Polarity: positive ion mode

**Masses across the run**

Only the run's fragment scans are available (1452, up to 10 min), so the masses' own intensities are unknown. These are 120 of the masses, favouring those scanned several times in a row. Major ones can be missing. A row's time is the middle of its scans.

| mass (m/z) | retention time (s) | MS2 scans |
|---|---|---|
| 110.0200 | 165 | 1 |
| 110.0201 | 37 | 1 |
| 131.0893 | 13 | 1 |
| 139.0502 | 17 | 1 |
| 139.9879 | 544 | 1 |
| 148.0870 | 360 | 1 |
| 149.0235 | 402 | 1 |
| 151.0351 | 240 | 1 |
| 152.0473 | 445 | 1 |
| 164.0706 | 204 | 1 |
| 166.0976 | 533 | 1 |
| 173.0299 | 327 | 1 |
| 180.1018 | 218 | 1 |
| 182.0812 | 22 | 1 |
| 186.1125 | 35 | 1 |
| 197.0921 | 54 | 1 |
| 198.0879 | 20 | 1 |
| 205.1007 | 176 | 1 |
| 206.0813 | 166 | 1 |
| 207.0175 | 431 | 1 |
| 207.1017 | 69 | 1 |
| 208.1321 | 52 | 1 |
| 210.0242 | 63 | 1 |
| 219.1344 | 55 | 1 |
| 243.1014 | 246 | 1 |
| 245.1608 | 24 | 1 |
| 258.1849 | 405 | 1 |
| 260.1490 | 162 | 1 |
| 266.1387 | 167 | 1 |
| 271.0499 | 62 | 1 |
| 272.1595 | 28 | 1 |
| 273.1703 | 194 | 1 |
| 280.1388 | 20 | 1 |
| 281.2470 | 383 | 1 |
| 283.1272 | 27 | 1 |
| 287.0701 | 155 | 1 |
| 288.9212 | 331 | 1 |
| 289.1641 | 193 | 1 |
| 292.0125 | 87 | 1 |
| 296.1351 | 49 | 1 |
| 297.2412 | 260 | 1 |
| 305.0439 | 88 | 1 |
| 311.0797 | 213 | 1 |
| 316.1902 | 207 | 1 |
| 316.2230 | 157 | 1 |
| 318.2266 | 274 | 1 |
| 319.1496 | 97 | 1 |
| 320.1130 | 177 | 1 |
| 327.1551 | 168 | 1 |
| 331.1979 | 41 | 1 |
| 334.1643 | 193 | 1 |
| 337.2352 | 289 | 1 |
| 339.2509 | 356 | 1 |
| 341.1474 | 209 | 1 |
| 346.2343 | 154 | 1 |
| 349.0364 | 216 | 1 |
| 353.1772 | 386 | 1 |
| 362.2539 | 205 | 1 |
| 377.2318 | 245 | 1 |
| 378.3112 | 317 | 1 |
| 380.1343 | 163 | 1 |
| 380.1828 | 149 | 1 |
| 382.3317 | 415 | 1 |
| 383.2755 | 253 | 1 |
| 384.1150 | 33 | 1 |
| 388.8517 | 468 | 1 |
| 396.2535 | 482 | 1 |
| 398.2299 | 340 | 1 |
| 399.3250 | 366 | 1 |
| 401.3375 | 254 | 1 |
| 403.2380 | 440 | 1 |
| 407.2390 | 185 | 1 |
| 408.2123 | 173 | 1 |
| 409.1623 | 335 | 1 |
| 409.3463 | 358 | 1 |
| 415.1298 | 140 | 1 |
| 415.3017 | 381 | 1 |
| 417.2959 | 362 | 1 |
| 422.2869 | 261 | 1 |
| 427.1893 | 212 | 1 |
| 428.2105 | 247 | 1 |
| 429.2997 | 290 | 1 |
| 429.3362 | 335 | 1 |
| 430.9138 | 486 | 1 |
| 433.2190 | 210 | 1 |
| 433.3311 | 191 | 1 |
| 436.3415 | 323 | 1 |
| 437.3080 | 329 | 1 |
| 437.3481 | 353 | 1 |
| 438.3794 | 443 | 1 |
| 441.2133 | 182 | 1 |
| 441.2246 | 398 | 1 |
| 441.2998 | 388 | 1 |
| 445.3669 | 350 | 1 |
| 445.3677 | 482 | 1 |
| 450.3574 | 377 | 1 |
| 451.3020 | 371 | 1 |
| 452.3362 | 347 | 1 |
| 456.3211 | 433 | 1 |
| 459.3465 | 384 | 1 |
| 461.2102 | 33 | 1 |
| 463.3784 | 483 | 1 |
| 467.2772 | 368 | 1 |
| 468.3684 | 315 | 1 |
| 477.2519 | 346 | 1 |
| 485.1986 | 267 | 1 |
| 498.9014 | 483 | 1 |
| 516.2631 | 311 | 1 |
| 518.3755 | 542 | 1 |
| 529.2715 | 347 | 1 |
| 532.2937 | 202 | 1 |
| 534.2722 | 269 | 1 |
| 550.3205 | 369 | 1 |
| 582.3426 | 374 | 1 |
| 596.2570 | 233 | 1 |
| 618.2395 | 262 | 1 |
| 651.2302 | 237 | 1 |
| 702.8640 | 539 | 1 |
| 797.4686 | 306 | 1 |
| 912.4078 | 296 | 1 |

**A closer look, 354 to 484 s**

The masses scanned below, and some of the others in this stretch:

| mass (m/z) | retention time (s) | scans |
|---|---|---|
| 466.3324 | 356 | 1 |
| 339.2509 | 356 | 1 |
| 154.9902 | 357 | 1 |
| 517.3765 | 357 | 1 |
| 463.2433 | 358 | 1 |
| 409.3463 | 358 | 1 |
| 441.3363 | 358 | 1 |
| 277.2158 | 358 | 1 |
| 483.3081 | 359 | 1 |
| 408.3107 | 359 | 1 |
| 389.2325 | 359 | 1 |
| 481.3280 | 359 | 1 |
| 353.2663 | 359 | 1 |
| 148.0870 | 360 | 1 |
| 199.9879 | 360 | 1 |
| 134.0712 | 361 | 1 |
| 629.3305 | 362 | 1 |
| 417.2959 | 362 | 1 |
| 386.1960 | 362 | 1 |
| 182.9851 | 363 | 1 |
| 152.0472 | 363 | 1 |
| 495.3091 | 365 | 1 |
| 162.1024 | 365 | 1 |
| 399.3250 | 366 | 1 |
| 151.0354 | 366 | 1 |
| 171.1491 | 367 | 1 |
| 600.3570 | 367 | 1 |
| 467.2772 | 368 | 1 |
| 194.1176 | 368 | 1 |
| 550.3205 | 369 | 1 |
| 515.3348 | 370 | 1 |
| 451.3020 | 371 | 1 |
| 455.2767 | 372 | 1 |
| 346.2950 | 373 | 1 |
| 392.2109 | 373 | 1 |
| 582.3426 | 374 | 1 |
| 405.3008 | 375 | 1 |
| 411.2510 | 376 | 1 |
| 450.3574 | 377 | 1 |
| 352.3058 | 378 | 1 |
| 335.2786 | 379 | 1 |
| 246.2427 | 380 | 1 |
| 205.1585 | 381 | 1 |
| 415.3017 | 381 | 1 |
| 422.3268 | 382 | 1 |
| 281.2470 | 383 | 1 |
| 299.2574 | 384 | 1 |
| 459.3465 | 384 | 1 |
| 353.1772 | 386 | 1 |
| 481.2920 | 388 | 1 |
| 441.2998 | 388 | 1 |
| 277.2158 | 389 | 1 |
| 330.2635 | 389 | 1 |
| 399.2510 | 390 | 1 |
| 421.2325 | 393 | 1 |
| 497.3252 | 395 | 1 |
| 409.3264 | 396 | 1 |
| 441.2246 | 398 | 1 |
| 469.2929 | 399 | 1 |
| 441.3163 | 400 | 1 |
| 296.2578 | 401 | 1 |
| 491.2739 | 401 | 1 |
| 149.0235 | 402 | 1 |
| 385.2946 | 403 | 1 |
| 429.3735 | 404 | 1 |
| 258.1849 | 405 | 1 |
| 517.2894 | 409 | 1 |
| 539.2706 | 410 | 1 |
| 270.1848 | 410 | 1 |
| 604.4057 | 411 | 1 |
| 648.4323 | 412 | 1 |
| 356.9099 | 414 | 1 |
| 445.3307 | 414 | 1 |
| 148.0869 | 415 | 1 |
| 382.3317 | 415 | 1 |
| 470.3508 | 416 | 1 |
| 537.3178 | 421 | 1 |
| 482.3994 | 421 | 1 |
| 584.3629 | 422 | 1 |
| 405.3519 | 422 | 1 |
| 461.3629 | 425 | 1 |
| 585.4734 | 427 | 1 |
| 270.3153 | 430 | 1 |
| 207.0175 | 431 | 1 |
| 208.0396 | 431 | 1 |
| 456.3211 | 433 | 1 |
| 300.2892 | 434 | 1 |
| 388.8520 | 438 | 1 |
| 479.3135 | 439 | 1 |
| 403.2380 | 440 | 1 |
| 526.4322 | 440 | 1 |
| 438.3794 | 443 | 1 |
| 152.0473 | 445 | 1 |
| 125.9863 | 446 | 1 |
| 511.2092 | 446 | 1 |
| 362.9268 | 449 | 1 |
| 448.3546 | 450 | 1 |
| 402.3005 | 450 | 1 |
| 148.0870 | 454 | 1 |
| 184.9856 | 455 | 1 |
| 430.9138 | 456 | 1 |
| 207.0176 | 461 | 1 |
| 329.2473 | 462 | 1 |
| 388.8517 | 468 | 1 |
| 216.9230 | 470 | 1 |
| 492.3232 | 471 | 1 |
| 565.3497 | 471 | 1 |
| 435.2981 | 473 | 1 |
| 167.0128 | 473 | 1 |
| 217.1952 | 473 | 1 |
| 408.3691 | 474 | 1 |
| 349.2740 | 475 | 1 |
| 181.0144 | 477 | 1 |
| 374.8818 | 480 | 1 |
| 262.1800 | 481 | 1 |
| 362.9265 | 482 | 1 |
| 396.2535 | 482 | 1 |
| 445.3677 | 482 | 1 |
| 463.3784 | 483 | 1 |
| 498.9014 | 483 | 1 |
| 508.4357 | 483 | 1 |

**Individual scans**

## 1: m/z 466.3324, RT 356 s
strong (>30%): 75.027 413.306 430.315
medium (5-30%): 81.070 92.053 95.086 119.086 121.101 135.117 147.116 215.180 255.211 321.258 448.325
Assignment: Ion C27H48NO3S+, likely [M+H]+ of C27H47NO3S; structure open.
Assigned peaks:
  m/z 75.027 C3H7S+
  m/z 81.070 C6H9+
  m/z 92.053 C3H10NS+
  m/z 95.086 C7H11+
  m/z 119.086 C9H11+
  m/z 121.101 C9H13+
  m/z 135.117 C10H15+
  m/z 147.116 C11H15+
  m/z 215.180 C16H23+
  m/z 255.211 C19H27+
  m/z 321.258 C24H33+
  m/z 430.315 C27H44NOS+ (2 H2O lost)
  m/z 448.325 C27H46NO2S+ (H2O lost)
Possible structures for C27H47NO3S [M+H]+ (probability):
  CSCCNC(=O)CCC(C)C1CCC2C3CCC4CC(O)CCC4(C)C3CC(O)C12C, p=0.16
  CSCCNC(=O)CCC(C)C1CCC2C3C(O)CC4CC(O)CCC4(C)C3CCC12C, p=0.11
  CSCCNC(=O)CCC(C)C1CCC2C3CC(O)C4CC(O)CCC4(C)C3CCC12C (in silico), p=0.03
  something else, p=0.70

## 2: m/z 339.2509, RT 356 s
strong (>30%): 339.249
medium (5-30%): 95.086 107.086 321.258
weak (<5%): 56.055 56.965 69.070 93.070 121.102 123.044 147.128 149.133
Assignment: Ion formula probably C18H36NaO4+.

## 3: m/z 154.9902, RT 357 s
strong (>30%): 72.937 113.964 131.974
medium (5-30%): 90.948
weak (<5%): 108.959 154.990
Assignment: Reads as inorganic or metal-containing ion.

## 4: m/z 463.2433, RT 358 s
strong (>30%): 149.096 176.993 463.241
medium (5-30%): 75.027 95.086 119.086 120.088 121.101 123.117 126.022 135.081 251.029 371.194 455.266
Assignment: Probably LPG O-14:1, C20H41O8P, as [M+Na]+.
Assigned peaks:
  m/z 95.086 C7H11+
  m/z 119.086 C9H11+
  m/z 121.101 C9H13+
  m/z 123.117 C9H15+
  m/z 135.081 C9H11O+
  m/z 149.096 C10H13O+
  m/z 176.993 C3H7NaO5P+
  m/z 251.029 C6H13NaO7P+
  m/z 371.194 C17H33NaO5P+ (C3H8O3 lost)
  m/z 463.241 C20H41NaO8P+ precursor

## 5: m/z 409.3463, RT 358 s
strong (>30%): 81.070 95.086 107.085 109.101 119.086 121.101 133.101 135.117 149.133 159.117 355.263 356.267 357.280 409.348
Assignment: Ion formula probably C29H45O+.
Assigned peaks:
  m/z 81.070 C6H9+
  m/z 95.086 C7H11+
  m/z 107.085 C8H11+
  m/z 109.101 C8H13+
  m/z 119.086 C9H11+
  m/z 121.101 C9H13+
  m/z 133.101 C10H13+
  m/z 135.117 C10H15+
  m/z 149.133 C11H17+
  m/z 159.117 C12H15+
  m/z 409.348 C29H45O+ precursor

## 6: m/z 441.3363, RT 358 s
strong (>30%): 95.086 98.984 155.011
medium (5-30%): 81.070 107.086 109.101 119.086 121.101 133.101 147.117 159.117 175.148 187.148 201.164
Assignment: Composition C29H45O3+; not identified further. This scan alone may not settle the call.
Assigned peaks:
  m/z 81.070 C6H9+
  m/z 95.086 C7H11+
  m/z 107.086 C8H11+
  m/z 109.101 C8H13+
  m/z 119.086 C9H11+
  m/z 121.101 C9H13+
  m/z 133.101 C10H13+
  m/z 147.117 C11H15+
  m/z 159.117 C12H15+
  m/z 175.148 C13H19+
  m/z 187.148 C14H19+
  m/z 201.164 C15H21+

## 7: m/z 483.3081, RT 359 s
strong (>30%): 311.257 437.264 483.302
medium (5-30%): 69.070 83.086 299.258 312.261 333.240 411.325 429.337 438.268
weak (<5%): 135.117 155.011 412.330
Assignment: Fragments with one fitting formula: 135.117 C10H15+, 83.086 C6H11+, 69.070 C5H9+.

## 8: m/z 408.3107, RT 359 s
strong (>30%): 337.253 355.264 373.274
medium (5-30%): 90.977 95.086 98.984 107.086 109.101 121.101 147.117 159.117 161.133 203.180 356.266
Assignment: [M+NH4]+ of C24H38O4; a weak lead is 7alpha-hydroxy-3-oxo-5beta-cholan-24-oate, CC(CCC(=O)O)C1CCC2C3C(O)CC4CC(=O)CCC4(C)C3CCC12C or something close to it.
Assigned peaks:
  m/z 95.086 C7H11+
  m/z 107.086 C8H11+
  m/z 109.101 C8H13+
  m/z 121.101 C9H13+
  m/z 147.117 C11H15+
  m/z 159.117 C12H15+
  m/z 161.133 C12H17+
  m/z 203.180 C15H23+
  m/z 337.253 C24H33O+
  m/z 355.264 C24H35O2+ (2 H2O + NH3 lost)
  m/z 373.274 C24H37O3+ (H2O + NH3 lost)

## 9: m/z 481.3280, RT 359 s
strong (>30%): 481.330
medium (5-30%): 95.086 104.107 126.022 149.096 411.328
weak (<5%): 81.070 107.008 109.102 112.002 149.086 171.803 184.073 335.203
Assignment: Ion C29H46NaO4+, likely [M+Na]+ of C29H46O4; structure open. This ion alone may not settle the call.
Assigned peaks:
  m/z 81.070 C6H9+
  m/z 95.086 C7H11+
  m/z 109.102 C8H13+
  m/z 149.096 C10H13O+
  m/z 411.328 C28H43O2+ (CH3NaO2 lost)
  m/z 481.330 C29H46NaO4+ precursor

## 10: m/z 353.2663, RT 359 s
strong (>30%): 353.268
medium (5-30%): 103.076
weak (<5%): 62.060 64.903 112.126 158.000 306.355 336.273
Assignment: Fragments with one fitting formula: 103.076 C5H11O2+, 62.060 C2H8NO+.

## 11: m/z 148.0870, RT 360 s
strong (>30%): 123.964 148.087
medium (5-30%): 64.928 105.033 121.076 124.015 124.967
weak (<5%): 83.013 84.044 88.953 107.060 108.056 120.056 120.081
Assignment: Ion formula probably C8H10N3+. This scan alone may not settle the call.

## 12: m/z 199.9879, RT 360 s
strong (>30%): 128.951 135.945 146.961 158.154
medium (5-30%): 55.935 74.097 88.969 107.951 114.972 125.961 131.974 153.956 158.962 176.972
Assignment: Reads as inorganic or metal-containing ion.

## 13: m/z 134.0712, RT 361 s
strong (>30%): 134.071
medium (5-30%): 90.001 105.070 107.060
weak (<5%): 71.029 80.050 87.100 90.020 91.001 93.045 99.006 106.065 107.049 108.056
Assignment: Composition C7H8N3+; not identified further.

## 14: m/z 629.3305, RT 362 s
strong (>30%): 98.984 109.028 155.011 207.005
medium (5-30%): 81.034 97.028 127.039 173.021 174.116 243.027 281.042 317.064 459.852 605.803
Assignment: Formula candidates: C28H54O13P+, score 0.64; C33H50NaO10+, score 0.18; C29H50N4O9P+, score 0.08. If right, neutral C28H53O13P, [M+H]+. Under C28H54O13P+: assigned product ions: 317.064 C9H18O10P+, 281.042 C9H14O8P+, 243.027 C6H12O8P+, 207.005 C6H8O6P+, 173.021 C3H10O6P+, 155.011 C3H8O5P+, 127.039 C6H7O3+, 109.028 C6H5O2+, 98.984 H4O4P+, 97.028 C5H5O2+, 81.034 C5H5O+.

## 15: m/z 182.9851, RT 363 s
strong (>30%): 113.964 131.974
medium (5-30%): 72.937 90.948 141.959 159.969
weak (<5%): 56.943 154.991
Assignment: Reads as inorganic or metal-containing ion.

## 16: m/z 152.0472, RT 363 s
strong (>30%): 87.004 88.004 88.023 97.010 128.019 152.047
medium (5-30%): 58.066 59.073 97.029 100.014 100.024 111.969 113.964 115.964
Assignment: Fragments with one fitting formula: 97.029 C5H5O2+, 58.066 C3H8N+.

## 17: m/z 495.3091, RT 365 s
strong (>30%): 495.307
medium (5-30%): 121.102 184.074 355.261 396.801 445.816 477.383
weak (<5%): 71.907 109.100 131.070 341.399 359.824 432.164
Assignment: Fragments with one fitting formula: 131.070 C6H11O3+, 121.102 C9H13+.

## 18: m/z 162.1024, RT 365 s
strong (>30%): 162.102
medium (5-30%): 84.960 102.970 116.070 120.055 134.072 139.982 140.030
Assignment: Ion formula probably C9H12N3+. This scan alone may not settle the call.

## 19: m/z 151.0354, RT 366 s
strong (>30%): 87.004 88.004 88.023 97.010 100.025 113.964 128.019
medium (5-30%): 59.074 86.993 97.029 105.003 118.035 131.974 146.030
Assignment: Reads as magnesium adduct ion (MgC5H7N2O2+).

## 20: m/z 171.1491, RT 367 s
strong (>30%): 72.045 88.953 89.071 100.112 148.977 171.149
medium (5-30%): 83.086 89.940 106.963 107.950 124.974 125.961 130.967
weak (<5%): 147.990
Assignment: Ion C9H19N2O+, likely [M+H]+ of C9H18N2O; structure open.

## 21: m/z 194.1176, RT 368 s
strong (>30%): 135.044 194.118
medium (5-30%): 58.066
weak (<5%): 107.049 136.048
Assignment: [M]+ of C11H16NO2; best candidate, uncertain: (4-carboxyphenyl)methyl-trimethylazanium, C[N+](C)(C)Cc1ccc(C(=O)O)cc1.
Assigned peaks:
  m/z 58.066 C3H8N+ (C8H8O2 lost)
  m/z 107.049 C7H7O+ (C4H9NO lost)
  m/z 135.044 C8H7O2+ (C3H9N lost)
  m/z 194.118 C11H16NO2+ precursor
Possible structures for C11H16NO2 [M]+ (probability):
  (4-carboxyphenyl)methyl-trimethylazanium, C[N+](C)(C)Cc1ccc(C(=O)O)cc1, p=0.58
  (3-carboxyphenyl)methyl-trimethylazanium, C[N+](C)(C)Cc1cccc(C(=O)O)c1, p=0.06
  something else, p=0.36

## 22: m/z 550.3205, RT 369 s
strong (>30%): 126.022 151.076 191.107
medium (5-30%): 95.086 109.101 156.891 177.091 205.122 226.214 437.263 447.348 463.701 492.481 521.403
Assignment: Ion C30H48NO6S+, likely [M+H]+ of C30H47NO6S; structure open.
Assigned peaks:
  m/z 95.086 C7H11+
  m/z 109.101 C8H13+
  m/z 126.022 C2H8NO3S+
  m/z 151.076 C9H11O2+
  m/z 177.091 C11H13O2+
  m/z 191.107 C12H15O2+
  m/z 205.122 C13H17O2+
  m/z 447.348 C28H47O4+ (C2HNO2S lost)

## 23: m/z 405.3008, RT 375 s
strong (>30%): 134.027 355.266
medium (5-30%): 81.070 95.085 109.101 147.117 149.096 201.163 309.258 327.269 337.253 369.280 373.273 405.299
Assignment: Composition C25H41O4+; not identified further.

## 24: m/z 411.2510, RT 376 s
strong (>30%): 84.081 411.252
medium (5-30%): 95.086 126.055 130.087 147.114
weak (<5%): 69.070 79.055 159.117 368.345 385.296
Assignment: Fragments with one fitting formula: 130.087 C6H12NO2+, 95.086 C7H11+, 84.081 C5H10N+. Possible markers: 84.081 (lysine or pipecolate immonium).

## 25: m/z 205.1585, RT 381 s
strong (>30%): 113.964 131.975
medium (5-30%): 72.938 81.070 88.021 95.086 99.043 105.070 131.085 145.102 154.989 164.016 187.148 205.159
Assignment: Composition C14H21O+; not identified further. Much of the strong signal is not assigned to this ion.

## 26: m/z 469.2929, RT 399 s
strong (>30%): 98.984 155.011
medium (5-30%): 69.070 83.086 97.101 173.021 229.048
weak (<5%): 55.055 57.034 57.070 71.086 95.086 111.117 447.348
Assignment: Lipid LPG O-16:1 (C22H45O8P, [M+H]+); chains and positions are not fixed.
Assigned peaks:
  m/z 57.034 C3H5O+
  m/z 57.070 C4H9+
  m/z 69.070 C5H9+
  m/z 83.086 C6H11+
  m/z 97.101 C7H13+
  m/z 98.984 H4O4P+
  m/z 155.011 C3H8O5P+
  m/z 173.021 C3H10O6P+
  m/z 229.048 C6H14O7P+

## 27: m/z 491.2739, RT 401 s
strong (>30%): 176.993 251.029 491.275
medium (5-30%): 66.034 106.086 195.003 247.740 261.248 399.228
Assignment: Comes out with scan 26, and the two masses fit one molecule, C22H45O8P, as [M+H]+ there and [M+Na]+ here. A weak lead: LPG O-16:1, C22H45O8P, [M+Na]+.
Assigned peaks:
  m/z 176.993 C3H7NaO5P+
  m/z 195.003 C3H9NaO6P+
  m/z 251.029 C6H13NaO7P+
  m/z 491.275 C22H45NaO8P+ precursor

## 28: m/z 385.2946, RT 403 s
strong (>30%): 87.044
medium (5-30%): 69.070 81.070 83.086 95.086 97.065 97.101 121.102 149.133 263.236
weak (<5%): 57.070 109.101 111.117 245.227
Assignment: Ion C22H41O5+, likely [M+H]+ of C22H40O5; structure open.
Assigned peaks:
  m/z 57.070 C4H9+
  m/z 69.070 C5H9+
  m/z 81.070 C6H9+
  m/z 83.086 C6H11+
  m/z 87.044 C4H7O2+
  m/z 95.086 C7H11+
  m/z 97.065 C6H9O+
  m/z 97.101 C7H13+
  m/z 109.101 C8H13+
  m/z 111.117 C8H15+
  m/z 121.102 C9H13+
  m/z 149.133 C11H17+
  m/z 263.236 C18H31O+ (C4H10O4 lost)

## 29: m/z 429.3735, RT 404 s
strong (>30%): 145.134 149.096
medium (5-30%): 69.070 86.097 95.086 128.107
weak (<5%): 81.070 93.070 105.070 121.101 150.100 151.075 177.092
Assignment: Fragments with one fitting formula: 149.096 C10H13O+, 145.134 C7H17N2O+, 95.086 C7H11+, 86.097 C5H12N+, 69.070 C5H9+. Possible markers: 86.097 (leucine or isoleucine immonium).

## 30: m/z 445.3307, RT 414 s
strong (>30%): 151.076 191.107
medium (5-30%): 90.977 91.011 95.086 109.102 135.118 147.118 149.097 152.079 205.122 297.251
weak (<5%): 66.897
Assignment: Ion C28H45O4+, likely [M+H]+ of C28H44O4; structure open.
Assigned peaks:
  m/z 95.086 C7H11+
  m/z 109.102 C8H13+
  m/z 135.118 C10H15+
  m/z 149.097 C10H13O+
  m/z 151.076 C9H11O2+
  m/z 191.107 C12H15O2+
  m/z 205.122 C13H17O2+

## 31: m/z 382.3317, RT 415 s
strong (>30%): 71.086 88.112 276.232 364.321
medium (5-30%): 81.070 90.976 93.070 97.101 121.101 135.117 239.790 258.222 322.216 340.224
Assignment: Ion C23H44NO3+, likely [M+H]+ of C23H43NO3; structure open.
Assigned peaks:
  m/z 71.086 C5H11+
  m/z 81.070 C6H9+
  m/z 88.112 C5H14N+
  m/z 93.070 C7H9+
  m/z 97.101 C7H13+
  m/z 121.101 C9H13+
  m/z 135.117 C10H15+
  m/z 364.321 C23H42NO2+ (H2O lost)

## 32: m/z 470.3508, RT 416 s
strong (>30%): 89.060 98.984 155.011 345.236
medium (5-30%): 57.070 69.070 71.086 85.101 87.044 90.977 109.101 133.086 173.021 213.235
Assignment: Fragments with one fitting formula: 109.101 C8H13+, 89.060 C4H9O2+, 87.044 C4H7O2+, 85.101 C6H13+, 71.086 C5H11+, 69.070 C5H9+, 57.070 C4H9+. Possible markers: 89.060 (polyethylene glycol unit).

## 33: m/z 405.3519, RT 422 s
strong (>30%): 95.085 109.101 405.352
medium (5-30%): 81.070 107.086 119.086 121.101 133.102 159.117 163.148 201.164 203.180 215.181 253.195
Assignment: Ion formula probably C30H45+.
Assigned peaks:
  m/z 81.070 C6H9+
  m/z 95.085 C7H11+
  m/z 107.086 C8H11+
  m/z 109.101 C8H13+
  m/z 119.086 C9H11+
  m/z 121.101 C9H13+
  m/z 133.102 C10H13+
  m/z 159.117 C12H15+
  m/z 163.148 C12H19+
  m/z 201.164 C15H21+
  m/z 203.180 C15H23+
  m/z 215.181 C16H23+ (C14H22 lost)
  m/z 253.195 C19H25+ (C11H20 lost)
  m/z 405.352 C30H45+ precursor

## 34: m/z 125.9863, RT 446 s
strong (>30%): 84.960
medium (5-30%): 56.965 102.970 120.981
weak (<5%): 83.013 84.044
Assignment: Reads as calcium adduct ion (CaC3H4NO2+).

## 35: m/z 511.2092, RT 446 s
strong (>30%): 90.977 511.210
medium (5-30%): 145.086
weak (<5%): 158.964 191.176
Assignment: Ion formula probably C30H32NaO6+. This scan alone may not settle the call.

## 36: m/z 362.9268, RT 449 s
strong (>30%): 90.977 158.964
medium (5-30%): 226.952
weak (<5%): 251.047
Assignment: Reads as salt cluster ion.

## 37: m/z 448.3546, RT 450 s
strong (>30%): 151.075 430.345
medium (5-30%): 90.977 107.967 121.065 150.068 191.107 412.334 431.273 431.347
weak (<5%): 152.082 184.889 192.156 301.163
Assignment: Formula candidates: C26H46N3O3+, score 0.70. If right, neutral C26H45N3O3, [M+H]+. Under C26H46N3O3+: assigned product ions: 430.345 C26H44N3O2+, 412.334 C26H42N3O+, 191.107 C12H15O2+, 152.082 C7H10N3O+, 151.075 C9H11O2+, 121.065 C8H9O+. Mass differences fit H2O to 430.345, 2 H2O to 412.334.

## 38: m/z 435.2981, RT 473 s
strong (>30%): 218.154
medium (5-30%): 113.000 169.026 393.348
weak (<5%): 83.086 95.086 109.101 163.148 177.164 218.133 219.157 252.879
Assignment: Ion formula probably C28H39N2O2+. This scan alone may not settle the call.
Assigned peaks:
  m/z 95.086 C7H11+
  m/z 218.154 C14H20NO+

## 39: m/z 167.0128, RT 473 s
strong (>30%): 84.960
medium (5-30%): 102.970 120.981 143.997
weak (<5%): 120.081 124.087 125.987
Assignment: Reads as inorganic or metal-containing ion.

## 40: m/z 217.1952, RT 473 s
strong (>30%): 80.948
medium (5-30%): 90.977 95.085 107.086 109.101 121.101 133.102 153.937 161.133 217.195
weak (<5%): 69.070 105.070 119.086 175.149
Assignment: Ion formula probably C16H25+. The call may need more than this one scan. Much of the strong signal is not assigned to this ion.

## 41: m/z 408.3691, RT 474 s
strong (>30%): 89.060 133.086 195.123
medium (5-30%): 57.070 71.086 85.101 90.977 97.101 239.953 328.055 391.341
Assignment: [M+NH4]+ of C22H46O5; a weak lead is 2-[2-[2-(2-tetradecoxyethoxy)ethoxy]ethoxy]ethanol, CCCCCCCCCCCCCCOCCOCCOCCOCCO or something close to it.
Assigned peaks:
  m/z 57.070 C4H9+
  m/z 71.086 C5H11+
  m/z 85.101 C6H13+
  m/z 97.101 C7H13+
  m/z 195.123 C8H19O5+
  m/z 391.341 C22H47O5+ (NH3 lost)
Possible structures for C22H46O5 [M+NH4]+ (probability):
  2-[2-[2-(2-tetradecoxyethoxy)ethoxy]ethoxy]ethanol, CCCCCCCCCCCCCCOCCOCCOCCOCCO, p=0.47
  something else, p=0.53

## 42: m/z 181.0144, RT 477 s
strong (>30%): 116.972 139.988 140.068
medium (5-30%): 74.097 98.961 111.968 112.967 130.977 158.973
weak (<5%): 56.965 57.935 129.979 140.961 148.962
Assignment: Reads as inorganic or metal-containing ion.

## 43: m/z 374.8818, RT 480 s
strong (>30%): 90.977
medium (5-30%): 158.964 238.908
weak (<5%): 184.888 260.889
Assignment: Reads as inorganic or metal-containing ion.

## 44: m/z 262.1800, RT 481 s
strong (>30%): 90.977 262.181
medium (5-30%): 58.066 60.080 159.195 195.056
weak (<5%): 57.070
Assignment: Ion formula probably C16H24NO2+. This scan alone may not settle the call.

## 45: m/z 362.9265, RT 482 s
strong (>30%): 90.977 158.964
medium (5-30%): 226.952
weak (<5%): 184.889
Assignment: Reads as salt cluster ion.

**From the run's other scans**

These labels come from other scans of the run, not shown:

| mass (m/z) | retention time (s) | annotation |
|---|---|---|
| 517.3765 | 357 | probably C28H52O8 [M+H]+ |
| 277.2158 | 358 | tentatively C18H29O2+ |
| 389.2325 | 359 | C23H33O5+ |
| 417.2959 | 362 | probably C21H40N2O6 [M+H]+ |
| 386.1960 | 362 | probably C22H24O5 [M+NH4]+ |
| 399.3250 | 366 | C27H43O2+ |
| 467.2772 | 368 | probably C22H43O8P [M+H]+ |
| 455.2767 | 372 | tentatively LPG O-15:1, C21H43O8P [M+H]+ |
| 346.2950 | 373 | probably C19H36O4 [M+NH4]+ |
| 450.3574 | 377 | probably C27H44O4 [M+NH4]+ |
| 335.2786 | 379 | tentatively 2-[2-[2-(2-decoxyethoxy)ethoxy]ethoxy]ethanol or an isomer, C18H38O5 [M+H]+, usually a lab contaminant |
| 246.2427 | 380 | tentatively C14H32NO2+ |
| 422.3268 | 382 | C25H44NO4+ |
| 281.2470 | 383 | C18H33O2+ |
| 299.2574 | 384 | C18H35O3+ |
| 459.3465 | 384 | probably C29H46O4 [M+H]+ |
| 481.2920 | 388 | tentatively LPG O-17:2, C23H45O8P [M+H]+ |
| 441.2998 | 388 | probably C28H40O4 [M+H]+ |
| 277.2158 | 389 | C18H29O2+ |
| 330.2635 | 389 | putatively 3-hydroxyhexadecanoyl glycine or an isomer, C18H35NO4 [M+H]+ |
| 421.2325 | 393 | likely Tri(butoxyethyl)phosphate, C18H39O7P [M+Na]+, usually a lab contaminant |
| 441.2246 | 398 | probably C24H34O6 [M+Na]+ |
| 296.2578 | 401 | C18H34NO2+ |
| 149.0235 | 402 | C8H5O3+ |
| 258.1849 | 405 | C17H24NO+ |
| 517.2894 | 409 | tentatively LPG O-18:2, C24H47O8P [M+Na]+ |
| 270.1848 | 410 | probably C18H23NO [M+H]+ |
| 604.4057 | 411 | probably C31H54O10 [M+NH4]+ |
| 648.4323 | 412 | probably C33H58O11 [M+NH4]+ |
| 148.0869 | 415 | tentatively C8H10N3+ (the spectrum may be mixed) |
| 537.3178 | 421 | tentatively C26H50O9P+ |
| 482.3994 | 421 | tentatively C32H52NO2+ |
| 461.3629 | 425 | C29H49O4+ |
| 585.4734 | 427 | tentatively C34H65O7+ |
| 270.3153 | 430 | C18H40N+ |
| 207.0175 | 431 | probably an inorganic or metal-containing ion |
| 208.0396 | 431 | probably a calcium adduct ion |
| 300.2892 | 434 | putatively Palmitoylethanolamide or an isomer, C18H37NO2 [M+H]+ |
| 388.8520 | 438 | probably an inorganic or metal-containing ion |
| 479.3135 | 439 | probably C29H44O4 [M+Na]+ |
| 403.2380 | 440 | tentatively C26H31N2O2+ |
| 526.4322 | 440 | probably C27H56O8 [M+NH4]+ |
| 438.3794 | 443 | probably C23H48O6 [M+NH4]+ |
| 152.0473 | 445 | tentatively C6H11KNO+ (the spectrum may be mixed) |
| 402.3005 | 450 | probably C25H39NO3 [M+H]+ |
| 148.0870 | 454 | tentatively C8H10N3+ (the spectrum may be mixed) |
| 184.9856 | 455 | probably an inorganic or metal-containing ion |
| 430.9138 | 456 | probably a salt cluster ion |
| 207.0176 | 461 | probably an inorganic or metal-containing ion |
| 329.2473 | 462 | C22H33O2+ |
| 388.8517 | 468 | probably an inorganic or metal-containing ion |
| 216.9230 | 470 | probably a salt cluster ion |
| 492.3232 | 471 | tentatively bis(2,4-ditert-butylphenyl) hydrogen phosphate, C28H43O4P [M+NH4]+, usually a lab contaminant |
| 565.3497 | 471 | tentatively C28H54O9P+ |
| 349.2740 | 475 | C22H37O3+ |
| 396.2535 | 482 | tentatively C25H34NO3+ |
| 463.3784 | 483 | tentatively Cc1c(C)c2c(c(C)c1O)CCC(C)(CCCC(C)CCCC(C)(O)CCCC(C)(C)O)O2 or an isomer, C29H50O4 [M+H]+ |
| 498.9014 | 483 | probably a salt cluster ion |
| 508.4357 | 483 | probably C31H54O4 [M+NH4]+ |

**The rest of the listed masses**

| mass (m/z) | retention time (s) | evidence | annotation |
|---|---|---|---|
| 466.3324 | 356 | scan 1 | probably C27H47NO3S [M+H]+ |
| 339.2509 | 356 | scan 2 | tentatively C18H36NaO4+ |
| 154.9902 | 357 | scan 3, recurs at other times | probably an inorganic or metal-containing ion (perhaps background, or a peak's tail) |
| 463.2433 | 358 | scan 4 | likely LPG O-14:1, C20H41O8P [M+Na]+ |
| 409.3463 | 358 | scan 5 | tentatively C29H45O+ |
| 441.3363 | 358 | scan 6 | probably C29H45O3+ |
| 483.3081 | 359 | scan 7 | not assigned |
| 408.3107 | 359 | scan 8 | tentatively 7alpha-hydroxy-3-oxo-5beta-cholan-24-oate or an isomer, C24H38O4 [M+NH4]+ |
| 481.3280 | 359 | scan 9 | probably C29H46O4 [M+Na]+ |
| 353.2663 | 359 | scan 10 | not assigned |
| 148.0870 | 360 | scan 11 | tentatively C8H10N3+ |
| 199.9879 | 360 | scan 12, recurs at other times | probably an inorganic or metal-containing ion (perhaps background, or a peak's tail) |
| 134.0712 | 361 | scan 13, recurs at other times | probably C7H8N3+ (perhaps background, or a peak's tail) |
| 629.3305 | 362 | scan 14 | not assigned |
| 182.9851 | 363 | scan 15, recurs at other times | probably an inorganic or metal-containing ion (perhaps background, or a peak's tail) |
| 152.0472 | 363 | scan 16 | not assigned |
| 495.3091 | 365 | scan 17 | not assigned |
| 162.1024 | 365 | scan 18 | tentatively C9H12N3+ |
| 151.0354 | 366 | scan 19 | probably a magnesium adduct ion |
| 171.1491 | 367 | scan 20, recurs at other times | probably C9H18N2O [M+H]+ (perhaps background, or a peak's tail) |
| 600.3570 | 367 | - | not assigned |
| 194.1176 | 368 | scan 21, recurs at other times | tentatively (4-carboxyphenyl)methyl-trimethylazanium, C11H16NO2 [M]+, usually a lab contaminant (perhaps background, or a peak's tail) |
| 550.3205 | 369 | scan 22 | probably C30H47NO6S [M+H]+ |
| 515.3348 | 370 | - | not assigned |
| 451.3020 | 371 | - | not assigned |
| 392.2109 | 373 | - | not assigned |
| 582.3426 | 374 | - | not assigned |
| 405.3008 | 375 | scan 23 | probably C25H41O4+ |
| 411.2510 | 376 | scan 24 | not assigned |
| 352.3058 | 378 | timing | probably [M+NH4]+ of the molecule that gives 335.2786 (C18H38O5), usually a lab contaminant |
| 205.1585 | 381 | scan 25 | probably C14H21O+ (the spectrum may be mixed) |
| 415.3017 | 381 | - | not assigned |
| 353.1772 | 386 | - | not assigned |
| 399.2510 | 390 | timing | probably [M+H]+ of the molecule that gives 421.2325 (likely Tri(butoxyethyl)phosphate), usually a lab contaminant |
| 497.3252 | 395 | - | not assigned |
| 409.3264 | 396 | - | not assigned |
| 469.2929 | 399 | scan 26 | LPG O-16:1, C22H45O8P [M+H]+ |
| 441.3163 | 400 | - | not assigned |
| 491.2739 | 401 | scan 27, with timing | probably [M+Na]+ of the molecule that gives 469.2929 (LPG O-16:1) |
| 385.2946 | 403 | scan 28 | probably C22H40O5 [M+H]+ |
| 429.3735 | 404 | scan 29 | not assigned |
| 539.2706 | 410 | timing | probably [M+2Na-H]+ of the molecule that gives 517.2894 (tentatively LPG O-18:2) |
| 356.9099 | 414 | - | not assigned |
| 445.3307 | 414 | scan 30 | probably C28H44O4 [M+H]+ |
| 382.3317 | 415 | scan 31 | probably C23H43NO3 [M+H]+ |
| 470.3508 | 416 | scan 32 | not assigned |
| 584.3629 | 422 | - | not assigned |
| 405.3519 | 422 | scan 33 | tentatively C30H45+ |
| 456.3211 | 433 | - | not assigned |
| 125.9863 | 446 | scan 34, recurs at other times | probably a calcium adduct ion (perhaps background, or a peak's tail) |
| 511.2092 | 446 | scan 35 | tentatively C30H32NaO6+ |
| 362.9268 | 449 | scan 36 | probably a salt cluster ion |
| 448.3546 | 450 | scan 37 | not assigned |
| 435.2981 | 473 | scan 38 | tentatively C28H39N2O2+ |
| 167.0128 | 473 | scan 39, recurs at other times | probably an inorganic or metal-containing ion (perhaps background, or a peak's tail) |
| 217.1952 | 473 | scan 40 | tentatively C16H25+ (the spectrum may be mixed) |
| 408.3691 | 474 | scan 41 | tentatively 2-[2-[2-(2-tetradecoxyethoxy)ethoxy]ethoxy]ethanol or an isomer, C22H46O5 [M+NH4]+, usually a lab contaminant |
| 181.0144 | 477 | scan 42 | probably an inorganic or metal-containing ion |
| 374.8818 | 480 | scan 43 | probably an inorganic or metal-containing ion |
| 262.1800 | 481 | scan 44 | tentatively C16H24NO2+ |
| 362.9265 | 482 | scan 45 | probably a salt cluster ion |
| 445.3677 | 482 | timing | probably [M+H-H2O]+ of the molecule that gives 463.3784 (C29H50O4) |

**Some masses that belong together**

- At 379 s, 2 masses probably come from one molecule, tentatively 2-[2-[2-(2-decoxyethoxy)ethoxy]ethoxy]ethanol or an isomer (C18H38O5), usually a lab contaminant: 335.2786 [M+H]+ and 352.3058 [M+NH4]+.
- At 393 s, 2 masses probably come from one molecule, likely Tri(butoxyethyl)phosphate (C18H39O7P), usually a lab contaminant: 421.2325 [M+Na]+ and 399.2510 [M+H]+.
- At 399 s, 2 masses probably come from one molecule, LPG O-16:1 (C22H45O8P): 469.2929 [M+H]+ and 491.2739 [M+Na]+.
- At 409 s, 2 masses probably come from one molecule, tentatively LPG O-18:2 (C24H47O8P): 517.2894 [M+Na]+ and 539.2706 [M+2Na-H]+.
- At 483 s, 2 masses probably come from one molecule, tentatively Cc1c(C)c2c(c(C)c1O)CCC(C)(CCCC(C)CCCC(C)(O)CCCC(C)(C)O)O2 or an isomer (C29H50O4): 463.3784 [M+H]+ and 445.3677 [M+H-H2O]+.